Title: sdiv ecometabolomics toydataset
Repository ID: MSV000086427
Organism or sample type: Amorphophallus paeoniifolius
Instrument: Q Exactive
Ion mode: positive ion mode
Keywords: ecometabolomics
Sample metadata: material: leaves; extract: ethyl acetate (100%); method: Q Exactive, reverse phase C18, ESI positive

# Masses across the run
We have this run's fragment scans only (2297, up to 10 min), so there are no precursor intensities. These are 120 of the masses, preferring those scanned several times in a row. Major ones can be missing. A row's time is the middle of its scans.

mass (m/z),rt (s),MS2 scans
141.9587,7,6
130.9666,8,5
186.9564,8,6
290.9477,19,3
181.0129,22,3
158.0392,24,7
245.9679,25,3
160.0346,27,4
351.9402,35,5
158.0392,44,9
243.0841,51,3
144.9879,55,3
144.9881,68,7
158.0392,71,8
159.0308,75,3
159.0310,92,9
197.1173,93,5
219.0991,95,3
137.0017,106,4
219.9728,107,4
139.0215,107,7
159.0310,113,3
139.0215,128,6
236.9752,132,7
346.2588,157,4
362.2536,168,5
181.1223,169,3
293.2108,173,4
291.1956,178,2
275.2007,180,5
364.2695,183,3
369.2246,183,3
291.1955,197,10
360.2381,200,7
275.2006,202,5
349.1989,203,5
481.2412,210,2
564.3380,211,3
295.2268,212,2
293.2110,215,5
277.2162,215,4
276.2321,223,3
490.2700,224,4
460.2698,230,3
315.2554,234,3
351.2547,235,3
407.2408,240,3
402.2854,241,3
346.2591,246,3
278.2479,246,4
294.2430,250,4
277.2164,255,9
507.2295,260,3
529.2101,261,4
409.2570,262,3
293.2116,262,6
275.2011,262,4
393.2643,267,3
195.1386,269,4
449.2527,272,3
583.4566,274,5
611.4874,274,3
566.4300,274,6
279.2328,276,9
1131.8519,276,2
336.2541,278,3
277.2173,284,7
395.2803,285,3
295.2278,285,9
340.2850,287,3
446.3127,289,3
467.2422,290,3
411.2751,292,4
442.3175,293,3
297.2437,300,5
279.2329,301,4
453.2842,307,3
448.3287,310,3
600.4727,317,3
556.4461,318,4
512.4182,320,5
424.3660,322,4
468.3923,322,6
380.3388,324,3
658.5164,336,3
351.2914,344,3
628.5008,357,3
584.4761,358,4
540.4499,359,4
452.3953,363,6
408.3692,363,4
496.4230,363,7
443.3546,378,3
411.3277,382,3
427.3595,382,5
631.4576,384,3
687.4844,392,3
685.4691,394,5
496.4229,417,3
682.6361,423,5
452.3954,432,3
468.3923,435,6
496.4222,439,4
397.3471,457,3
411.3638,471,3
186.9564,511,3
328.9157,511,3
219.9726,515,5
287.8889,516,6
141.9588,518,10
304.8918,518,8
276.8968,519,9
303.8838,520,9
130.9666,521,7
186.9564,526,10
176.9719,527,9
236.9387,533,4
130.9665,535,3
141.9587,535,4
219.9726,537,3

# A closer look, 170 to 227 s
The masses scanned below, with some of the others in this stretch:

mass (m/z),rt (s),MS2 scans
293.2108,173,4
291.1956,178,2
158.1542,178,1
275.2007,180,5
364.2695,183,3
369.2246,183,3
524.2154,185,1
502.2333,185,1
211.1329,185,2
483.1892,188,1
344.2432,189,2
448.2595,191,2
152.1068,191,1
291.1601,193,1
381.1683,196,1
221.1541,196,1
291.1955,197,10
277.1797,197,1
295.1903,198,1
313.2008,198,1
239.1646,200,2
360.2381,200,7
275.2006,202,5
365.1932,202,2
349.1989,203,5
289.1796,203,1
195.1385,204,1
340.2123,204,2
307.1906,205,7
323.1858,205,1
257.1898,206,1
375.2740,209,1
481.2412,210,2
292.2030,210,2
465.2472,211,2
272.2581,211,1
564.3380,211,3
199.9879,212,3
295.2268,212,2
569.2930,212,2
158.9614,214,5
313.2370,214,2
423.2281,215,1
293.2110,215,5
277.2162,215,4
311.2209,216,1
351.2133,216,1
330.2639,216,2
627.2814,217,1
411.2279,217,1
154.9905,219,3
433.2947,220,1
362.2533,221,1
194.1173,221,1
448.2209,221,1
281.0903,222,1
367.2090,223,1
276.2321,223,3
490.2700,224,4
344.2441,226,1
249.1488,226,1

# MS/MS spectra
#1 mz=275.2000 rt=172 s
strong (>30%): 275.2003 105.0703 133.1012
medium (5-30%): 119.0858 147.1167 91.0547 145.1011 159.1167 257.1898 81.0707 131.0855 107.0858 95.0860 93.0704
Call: Assigned ions: 147.1167 C11H15+, 133.1012 C10H13+, 119.0858 C9H11+, 105.0703 C8H9+. The ion is C18H27O2+. Confidence 1.00. Likely class: Fatty Acyls.

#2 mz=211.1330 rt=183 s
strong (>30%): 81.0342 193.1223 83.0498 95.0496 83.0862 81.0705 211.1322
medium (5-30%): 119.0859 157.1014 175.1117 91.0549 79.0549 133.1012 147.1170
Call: Peaks explained: 193.1223 C12H17O2+, 95.0496 C6H7O+, 83.0498 C5H7O+, 81.0342 C5H5O+. The ion is C12H19O3+. Confidence 1.00.

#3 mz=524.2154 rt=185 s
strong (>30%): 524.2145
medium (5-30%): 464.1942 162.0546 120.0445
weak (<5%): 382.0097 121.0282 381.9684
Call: Precursor loses C2H4O2 to 464.1942. Candidate ion formulas, none certain: C25H34NO11+ 0.18. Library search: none.

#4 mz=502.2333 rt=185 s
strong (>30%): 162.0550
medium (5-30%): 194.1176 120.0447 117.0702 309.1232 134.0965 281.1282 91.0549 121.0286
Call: Best ion formula, uncertain: C29H32N3O5+. This scan alone may not settle the call. Confidence 0.76.

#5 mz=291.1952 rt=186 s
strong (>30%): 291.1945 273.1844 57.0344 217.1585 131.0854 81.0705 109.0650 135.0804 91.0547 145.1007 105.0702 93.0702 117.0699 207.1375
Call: Assigned product ions: 273.1844 C18H25O2+, 57.0344 C3H5O+. The ion is C18H27O3+. Confidence 1.00.

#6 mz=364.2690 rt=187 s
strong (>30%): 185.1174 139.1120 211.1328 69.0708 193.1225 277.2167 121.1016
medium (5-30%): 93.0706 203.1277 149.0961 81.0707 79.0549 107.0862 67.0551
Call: Peaks explained: 185.1174 C10H17O3+, 139.1120 C9H15O+, 69.0708 C5H9+. Best ion formula, uncertain: C18H38NO6+. Confidence 0.69.

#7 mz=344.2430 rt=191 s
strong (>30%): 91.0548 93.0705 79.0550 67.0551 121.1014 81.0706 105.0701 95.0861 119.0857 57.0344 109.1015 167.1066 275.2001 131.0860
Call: Peaks explained: 121.1014 C9H13+, 93.0705 C7H9+, 91.0548 C7H7+, 81.0706 C6H9+, 79.0550 C6H7+, 67.0551 C5H7+. C18H34NO5+; most likely C18H30O5 as [M+NH4]+. No structure assigned. Confidence 0.96.

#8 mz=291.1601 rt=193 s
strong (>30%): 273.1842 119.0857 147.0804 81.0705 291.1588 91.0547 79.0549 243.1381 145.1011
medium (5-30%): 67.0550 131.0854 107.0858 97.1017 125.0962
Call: Precursor loses C6H10O4 to 145.1011. Assigned ions: 147.0804 C10H11O+, 119.0857 C9H11+, 81.0705 C6H9+. C15H24NaO4+; most likely C15H24O4 as [M+Na]+. No structure assigned. Confidence 0.74.

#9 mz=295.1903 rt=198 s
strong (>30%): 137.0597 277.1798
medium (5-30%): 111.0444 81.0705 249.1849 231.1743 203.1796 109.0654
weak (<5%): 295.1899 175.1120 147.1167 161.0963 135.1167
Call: Assigned ions: 277.1798 C17H25O3+, 137.0597 C8H9O2+, 111.0444 C6H7O2+, 81.0705 C6H9+. C17H27O4+; most likely C17H26O4 as [M+H]+. No structure assigned. Confidence 0.84.

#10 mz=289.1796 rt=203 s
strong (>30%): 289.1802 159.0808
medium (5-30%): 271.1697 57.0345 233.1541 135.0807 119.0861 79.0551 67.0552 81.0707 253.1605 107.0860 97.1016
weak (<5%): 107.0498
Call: Peaks explained: 271.1697 C18H23O2+, 159.0808 C11H11O+. The ion is C18H25O3+. Confidence 1.00.

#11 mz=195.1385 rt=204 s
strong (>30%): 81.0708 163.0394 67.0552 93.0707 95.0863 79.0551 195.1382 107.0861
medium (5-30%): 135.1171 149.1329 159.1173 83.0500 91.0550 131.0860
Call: Fragment formulas: 81.0708 C6H9+, 67.0552 C5H7+. The ion is C12H19O2+. Confidence 1.00.

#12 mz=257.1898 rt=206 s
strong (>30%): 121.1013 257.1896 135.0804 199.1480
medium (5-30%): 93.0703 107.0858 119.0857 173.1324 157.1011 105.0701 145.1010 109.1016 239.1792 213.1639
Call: Peaks explained: 199.1480 C15H19+, 135.0804 C9H11O+, 121.1013 C9H13+, 93.0703 C7H9+. The ion is C18H25O+. Confidence 1.00. Likely class: Prenol lipids.

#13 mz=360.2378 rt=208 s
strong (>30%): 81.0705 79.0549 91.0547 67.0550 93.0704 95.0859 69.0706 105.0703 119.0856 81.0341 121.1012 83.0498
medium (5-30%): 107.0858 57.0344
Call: Peaks explained: 91.0547 C7H7+, 81.0705 C6H9+, 79.0549 C6H7+, 67.0550 C5H7+. C18H34NO6+; most likely C18H30O6 as [M+NH4]+. No structure assigned. Confidence 0.97.

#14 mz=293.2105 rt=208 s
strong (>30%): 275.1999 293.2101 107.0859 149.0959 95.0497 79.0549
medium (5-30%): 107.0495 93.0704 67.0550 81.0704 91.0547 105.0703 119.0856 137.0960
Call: Assigned product ions: 275.1999 C18H27O2+, 149.0959 C10H13O+, 107.0859 C8H11+. The ion is C18H29O3+. Confidence 1.00. Likely class: Fatty Acyls.

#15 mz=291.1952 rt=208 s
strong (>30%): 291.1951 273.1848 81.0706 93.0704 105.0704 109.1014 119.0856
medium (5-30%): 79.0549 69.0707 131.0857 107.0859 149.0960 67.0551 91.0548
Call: Fragment formulas: 273.1848 C18H25O2+, 105.0704 C8H9+, 93.0704 C7H9+, 81.0706 C6H9+. The ion is C18H27O3+. Confidence 1.00.

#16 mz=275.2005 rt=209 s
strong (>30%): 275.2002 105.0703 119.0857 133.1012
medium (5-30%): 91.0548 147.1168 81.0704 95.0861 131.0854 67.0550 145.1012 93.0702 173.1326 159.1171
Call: Assigned ions: 133.1012 C10H13+, 119.0857 C9H11+, 105.0703 C8H9+, 91.0548 C7H7+. The ion is C18H27O2+. Confidence 1.00. Likely class: Fatty Acyls.

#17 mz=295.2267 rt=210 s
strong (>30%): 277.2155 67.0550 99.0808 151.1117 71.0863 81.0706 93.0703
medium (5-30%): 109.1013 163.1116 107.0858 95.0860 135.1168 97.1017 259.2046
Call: Peaks explained: 277.2155 C18H29O2+, 99.0808 C6H11O+, 67.0550 C5H7+. The ion is C18H31O3+. Confidence 1.00.

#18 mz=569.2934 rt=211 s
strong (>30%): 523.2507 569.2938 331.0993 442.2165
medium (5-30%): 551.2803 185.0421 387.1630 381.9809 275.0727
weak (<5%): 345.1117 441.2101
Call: Precursor loses H2O to 551.2803, C2H6O to 523.2507. C27H46NaO11+; most likely C27H46O11 as [M+Na]+. No structure assigned. This ion alone may not settle the call. Confidence 0.75.

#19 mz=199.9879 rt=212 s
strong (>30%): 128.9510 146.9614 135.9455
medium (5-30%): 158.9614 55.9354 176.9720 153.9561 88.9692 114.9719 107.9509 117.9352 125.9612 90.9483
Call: Likely inorganic or metal-containing ion. Confidence 0.80.

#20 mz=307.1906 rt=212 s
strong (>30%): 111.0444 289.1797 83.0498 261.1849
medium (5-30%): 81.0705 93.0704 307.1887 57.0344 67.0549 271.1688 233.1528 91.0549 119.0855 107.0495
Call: Comes out with scan 13, and together they fit one molecule, C18H30O6, as [M+NH4]+ there and [M+H-2H2O]+ here. From this scan alone: Precursor loses H2O to 289.1797, 2 H2O to 271.1688, CH2O2 to 261.1849. Assigned ions: 289.1797 C18H25O3+, 111.0444 C6H7O2+, 83.0498 C5H7O+. A weak lead: FA 18:5;O2, C18H26O4, [M+H]+. Confidence 0.51.

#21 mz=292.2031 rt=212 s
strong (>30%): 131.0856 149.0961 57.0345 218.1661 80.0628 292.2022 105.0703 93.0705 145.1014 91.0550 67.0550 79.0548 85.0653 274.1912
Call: Precursor loses H2O to 274.1912. Candidate ion formulas, none certain: C16H26N3O2+ 0.80. If right, neutral C16H25N3O2, [M+H]+. Assuming C16H26N3O2+: peaks explained: 149.0961 C10H13O+, 131.0856 C10H11+. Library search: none.

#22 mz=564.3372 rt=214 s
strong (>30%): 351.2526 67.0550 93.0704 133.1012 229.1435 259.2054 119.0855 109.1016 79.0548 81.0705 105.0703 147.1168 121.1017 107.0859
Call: Elutes with scan 18, and together they fit one molecule, C27H46O11, as [M+Na]+ there and [M+NH4]+ here. The ion is then C27H50NO11+.

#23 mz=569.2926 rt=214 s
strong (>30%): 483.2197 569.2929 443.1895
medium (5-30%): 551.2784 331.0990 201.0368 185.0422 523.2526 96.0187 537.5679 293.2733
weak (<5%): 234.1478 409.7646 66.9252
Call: C27H46NaO11+; most likely C27H46O11 as [M+Na]+. No structure assigned. This ion alone may not settle the call. Confidence 0.75.

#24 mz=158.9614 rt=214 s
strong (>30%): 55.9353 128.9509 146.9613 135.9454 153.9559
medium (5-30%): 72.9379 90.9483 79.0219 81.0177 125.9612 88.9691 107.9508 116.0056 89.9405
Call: Likely salt cluster ion. Confidence 0.80.

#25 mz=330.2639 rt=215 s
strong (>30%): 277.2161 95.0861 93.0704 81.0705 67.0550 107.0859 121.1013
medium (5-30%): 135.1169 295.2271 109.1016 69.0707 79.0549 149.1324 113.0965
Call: Fragment formulas: 277.2161 C18H29O2+, 95.0861 C7H11+, 93.0704 C7H9+, 81.0705 C6H9+. C18H36NO4+; most likely C18H32O4 as [M+NH4]+. No structure assigned. Confidence 0.93. Likely class: Fatty Acyls.

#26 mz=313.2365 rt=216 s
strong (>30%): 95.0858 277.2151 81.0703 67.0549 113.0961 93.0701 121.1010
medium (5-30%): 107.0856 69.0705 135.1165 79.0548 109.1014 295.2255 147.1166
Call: Elutes with scan 25, and together they fit one molecule, C18H32O4, as [M+NH4]+ there and [M+H]+ here. Going by this scan only: Precursor loses H2O to 295.2255, 2 H2O to 277.2151. Fragments: 277.2151 C18H29O2+, 95.0858 C7H11+, 81.0703 C6H9+, 67.0549 C5H7+. A weak lead: FA 18:1;O3, C18H34O5, [M+H-H2O]+. Confidence 0.51.

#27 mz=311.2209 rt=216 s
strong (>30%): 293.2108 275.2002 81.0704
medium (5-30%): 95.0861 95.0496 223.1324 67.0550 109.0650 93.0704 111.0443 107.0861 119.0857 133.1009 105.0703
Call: Assigned product ions: 293.2108 C18H29O3+, 275.2002 C18H27O2+, 81.0704 C6H9+. The ion is C18H31O4+. Confidence 1.00.

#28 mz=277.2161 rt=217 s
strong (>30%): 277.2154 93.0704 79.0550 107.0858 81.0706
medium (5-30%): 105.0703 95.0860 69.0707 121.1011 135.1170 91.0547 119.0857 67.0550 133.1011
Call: Comes out with scan 25, and together they fit one molecule, C18H32O4, as [M+NH4]+ there and [M+H-2H2O]+ here. That would make the ion C18H29O2+.

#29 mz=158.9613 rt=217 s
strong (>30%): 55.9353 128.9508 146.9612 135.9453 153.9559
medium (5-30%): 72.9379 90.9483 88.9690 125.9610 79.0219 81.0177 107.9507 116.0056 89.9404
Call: Likely salt cluster ion. Confidence 0.80.

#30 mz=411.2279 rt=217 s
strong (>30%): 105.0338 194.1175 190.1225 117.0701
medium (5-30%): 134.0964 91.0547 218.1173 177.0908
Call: Fragments: 194.1175 C11H16NO2+, 190.1225 C12H16NO+, 117.0701 C9H9+, 105.0338 C7H5O+. C24H31N2O4+; most likely C24H30N2O4 as [M+H]+. No structure assigned. Confidence 0.88.

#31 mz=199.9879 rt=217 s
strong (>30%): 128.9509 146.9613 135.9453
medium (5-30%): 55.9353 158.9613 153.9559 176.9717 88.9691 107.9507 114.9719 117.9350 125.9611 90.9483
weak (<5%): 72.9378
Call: Likely inorganic or metal-containing ion. Confidence 0.80.

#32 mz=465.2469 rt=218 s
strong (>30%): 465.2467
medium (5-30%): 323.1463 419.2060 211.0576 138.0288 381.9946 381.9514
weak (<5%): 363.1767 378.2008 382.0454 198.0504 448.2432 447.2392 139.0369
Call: Precursor loses H2O to 447.2392, C2H6O to 419.2060. Best ion formula, uncertain: C25H37O8+. This scan alone may not settle the call.

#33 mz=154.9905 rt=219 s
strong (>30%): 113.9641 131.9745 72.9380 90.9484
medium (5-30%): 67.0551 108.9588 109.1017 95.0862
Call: Likely inorganic or metal-containing ion. Confidence 0.80.

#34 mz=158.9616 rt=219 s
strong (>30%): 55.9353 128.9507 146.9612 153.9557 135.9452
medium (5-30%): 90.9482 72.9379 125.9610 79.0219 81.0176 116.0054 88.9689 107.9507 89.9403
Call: Likely salt cluster ion. Confidence 0.80.

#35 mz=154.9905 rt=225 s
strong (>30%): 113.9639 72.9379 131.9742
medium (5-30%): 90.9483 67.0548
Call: Likely inorganic or metal-containing ion. Confidence 0.80.

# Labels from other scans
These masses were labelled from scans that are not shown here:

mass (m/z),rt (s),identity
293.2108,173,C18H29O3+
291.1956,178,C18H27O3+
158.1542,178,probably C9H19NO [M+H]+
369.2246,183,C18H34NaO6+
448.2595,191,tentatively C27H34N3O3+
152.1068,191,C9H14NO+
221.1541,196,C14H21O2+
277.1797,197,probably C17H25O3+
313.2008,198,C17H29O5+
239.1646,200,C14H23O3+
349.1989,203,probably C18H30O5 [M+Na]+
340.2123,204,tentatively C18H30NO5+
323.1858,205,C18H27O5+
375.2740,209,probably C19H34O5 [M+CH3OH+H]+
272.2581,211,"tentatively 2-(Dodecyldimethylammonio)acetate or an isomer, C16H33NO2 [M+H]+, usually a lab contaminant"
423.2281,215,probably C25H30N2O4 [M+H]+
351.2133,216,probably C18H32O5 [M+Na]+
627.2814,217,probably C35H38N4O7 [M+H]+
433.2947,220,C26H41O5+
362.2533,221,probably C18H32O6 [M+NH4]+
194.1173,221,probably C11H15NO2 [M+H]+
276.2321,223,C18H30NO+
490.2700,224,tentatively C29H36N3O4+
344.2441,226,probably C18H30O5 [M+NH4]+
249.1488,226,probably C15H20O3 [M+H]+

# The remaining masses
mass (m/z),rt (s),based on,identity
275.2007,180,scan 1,C18H27O2+
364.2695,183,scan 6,tentatively C18H38NO6+
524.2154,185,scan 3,not assigned
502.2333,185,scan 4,tentatively C29H32N3O5+
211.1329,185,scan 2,C12H19O3+
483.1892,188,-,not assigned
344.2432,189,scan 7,probably C18H30O5 [M+NH4]+
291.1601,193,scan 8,probably C15H24O4 [M+Na]+
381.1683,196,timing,probably [M+K]+ of the molecule that gives 360.2381 (C18H30O6)
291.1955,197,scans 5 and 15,C18H27O3+
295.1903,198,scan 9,probably C17H26O4 [M+H]+
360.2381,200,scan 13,probably C18H30O6 [M+NH4]+
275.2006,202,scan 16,C18H27O2+
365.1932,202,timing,probably [M+Na]+ of the molecule that gives 360.2381 (C18H30O6)
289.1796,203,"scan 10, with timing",probably [M+H-H2O]+ of the molecule that gives 307.1906 (tentatively FA 18:5;O2)
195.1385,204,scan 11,C12H19O2+
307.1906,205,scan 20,"tentatively FA 18:5;O2, C18H26O4 [M+H]+"
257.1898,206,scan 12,C18H25O+
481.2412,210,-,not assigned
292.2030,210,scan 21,not assigned
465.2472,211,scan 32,tentatively C25H37O8+
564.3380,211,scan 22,probably C27H46O11 [M+NH4]+
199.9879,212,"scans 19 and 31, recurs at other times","probably an inorganic or metal-containing ion (perhaps background, or a peak's tail)"
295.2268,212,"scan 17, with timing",probably [M+H-2H2O]+ of the molecule that gives 313.2370 (tentatively FA 18:1;O3)
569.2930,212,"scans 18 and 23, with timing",probably [M+Na]+ of the molecule that gives 564.3380 (C27H46O11)
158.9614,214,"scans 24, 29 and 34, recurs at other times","probably a salt cluster ion (perhaps background, or a peak's tail)"
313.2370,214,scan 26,"tentatively FA 18:1;O3, C18H34O5 [M+H-H2O]+"
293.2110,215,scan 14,C18H29O3+
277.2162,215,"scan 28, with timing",probably [M+H-2H2O]+ of the molecule that gives 330.2639 (C18H32O4)
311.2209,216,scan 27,C18H31O4+
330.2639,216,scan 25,probably C18H32O4 [M+NH4]+
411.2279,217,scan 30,probably C24H30N2O4 [M+H]+
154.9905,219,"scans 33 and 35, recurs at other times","probably an inorganic or metal-containing ion (perhaps background, or a peak's tail)"
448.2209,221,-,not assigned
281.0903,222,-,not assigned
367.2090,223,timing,probably [M+Na]+ of the molecule that gives 362.2533 (C18H32O6)

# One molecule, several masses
- At 200 s, 3 masses probably come from one molecule, C18H30O6: 360.2381 [M+NH4]+, 365.1932 [M+Na]+ and 381.1683 [M+K]+.
- At 205 s, 2 masses probably come from one molecule, tentatively FA 18:5;O2 (C18H26O4): 307.1906 [M+H]+ and 289.1796 [M+H-H2O]+.
- At 211 s, 2 masses probably come from one molecule, C27H46O11: 564.3380 [M+NH4]+ and 569.2930 [M+Na]+.
- At 214 s, 2 masses probably come from one molecule, tentatively FA 18:1;O3 (C18H34O5): 313.2370 [M+H-H2O]+ and 295.2268 [M+H-2H2O]+.
- At 216 s, 2 masses probably come from one molecule, C18H32O4: 330.2639 [M+NH4]+ and 277.2162 [M+H-2H2O]+.
- At 221 s, 2 masses probably come from one molecule, C18H32O6: 362.2533 [M+NH4]+ and 367.2090 [M+Na]+.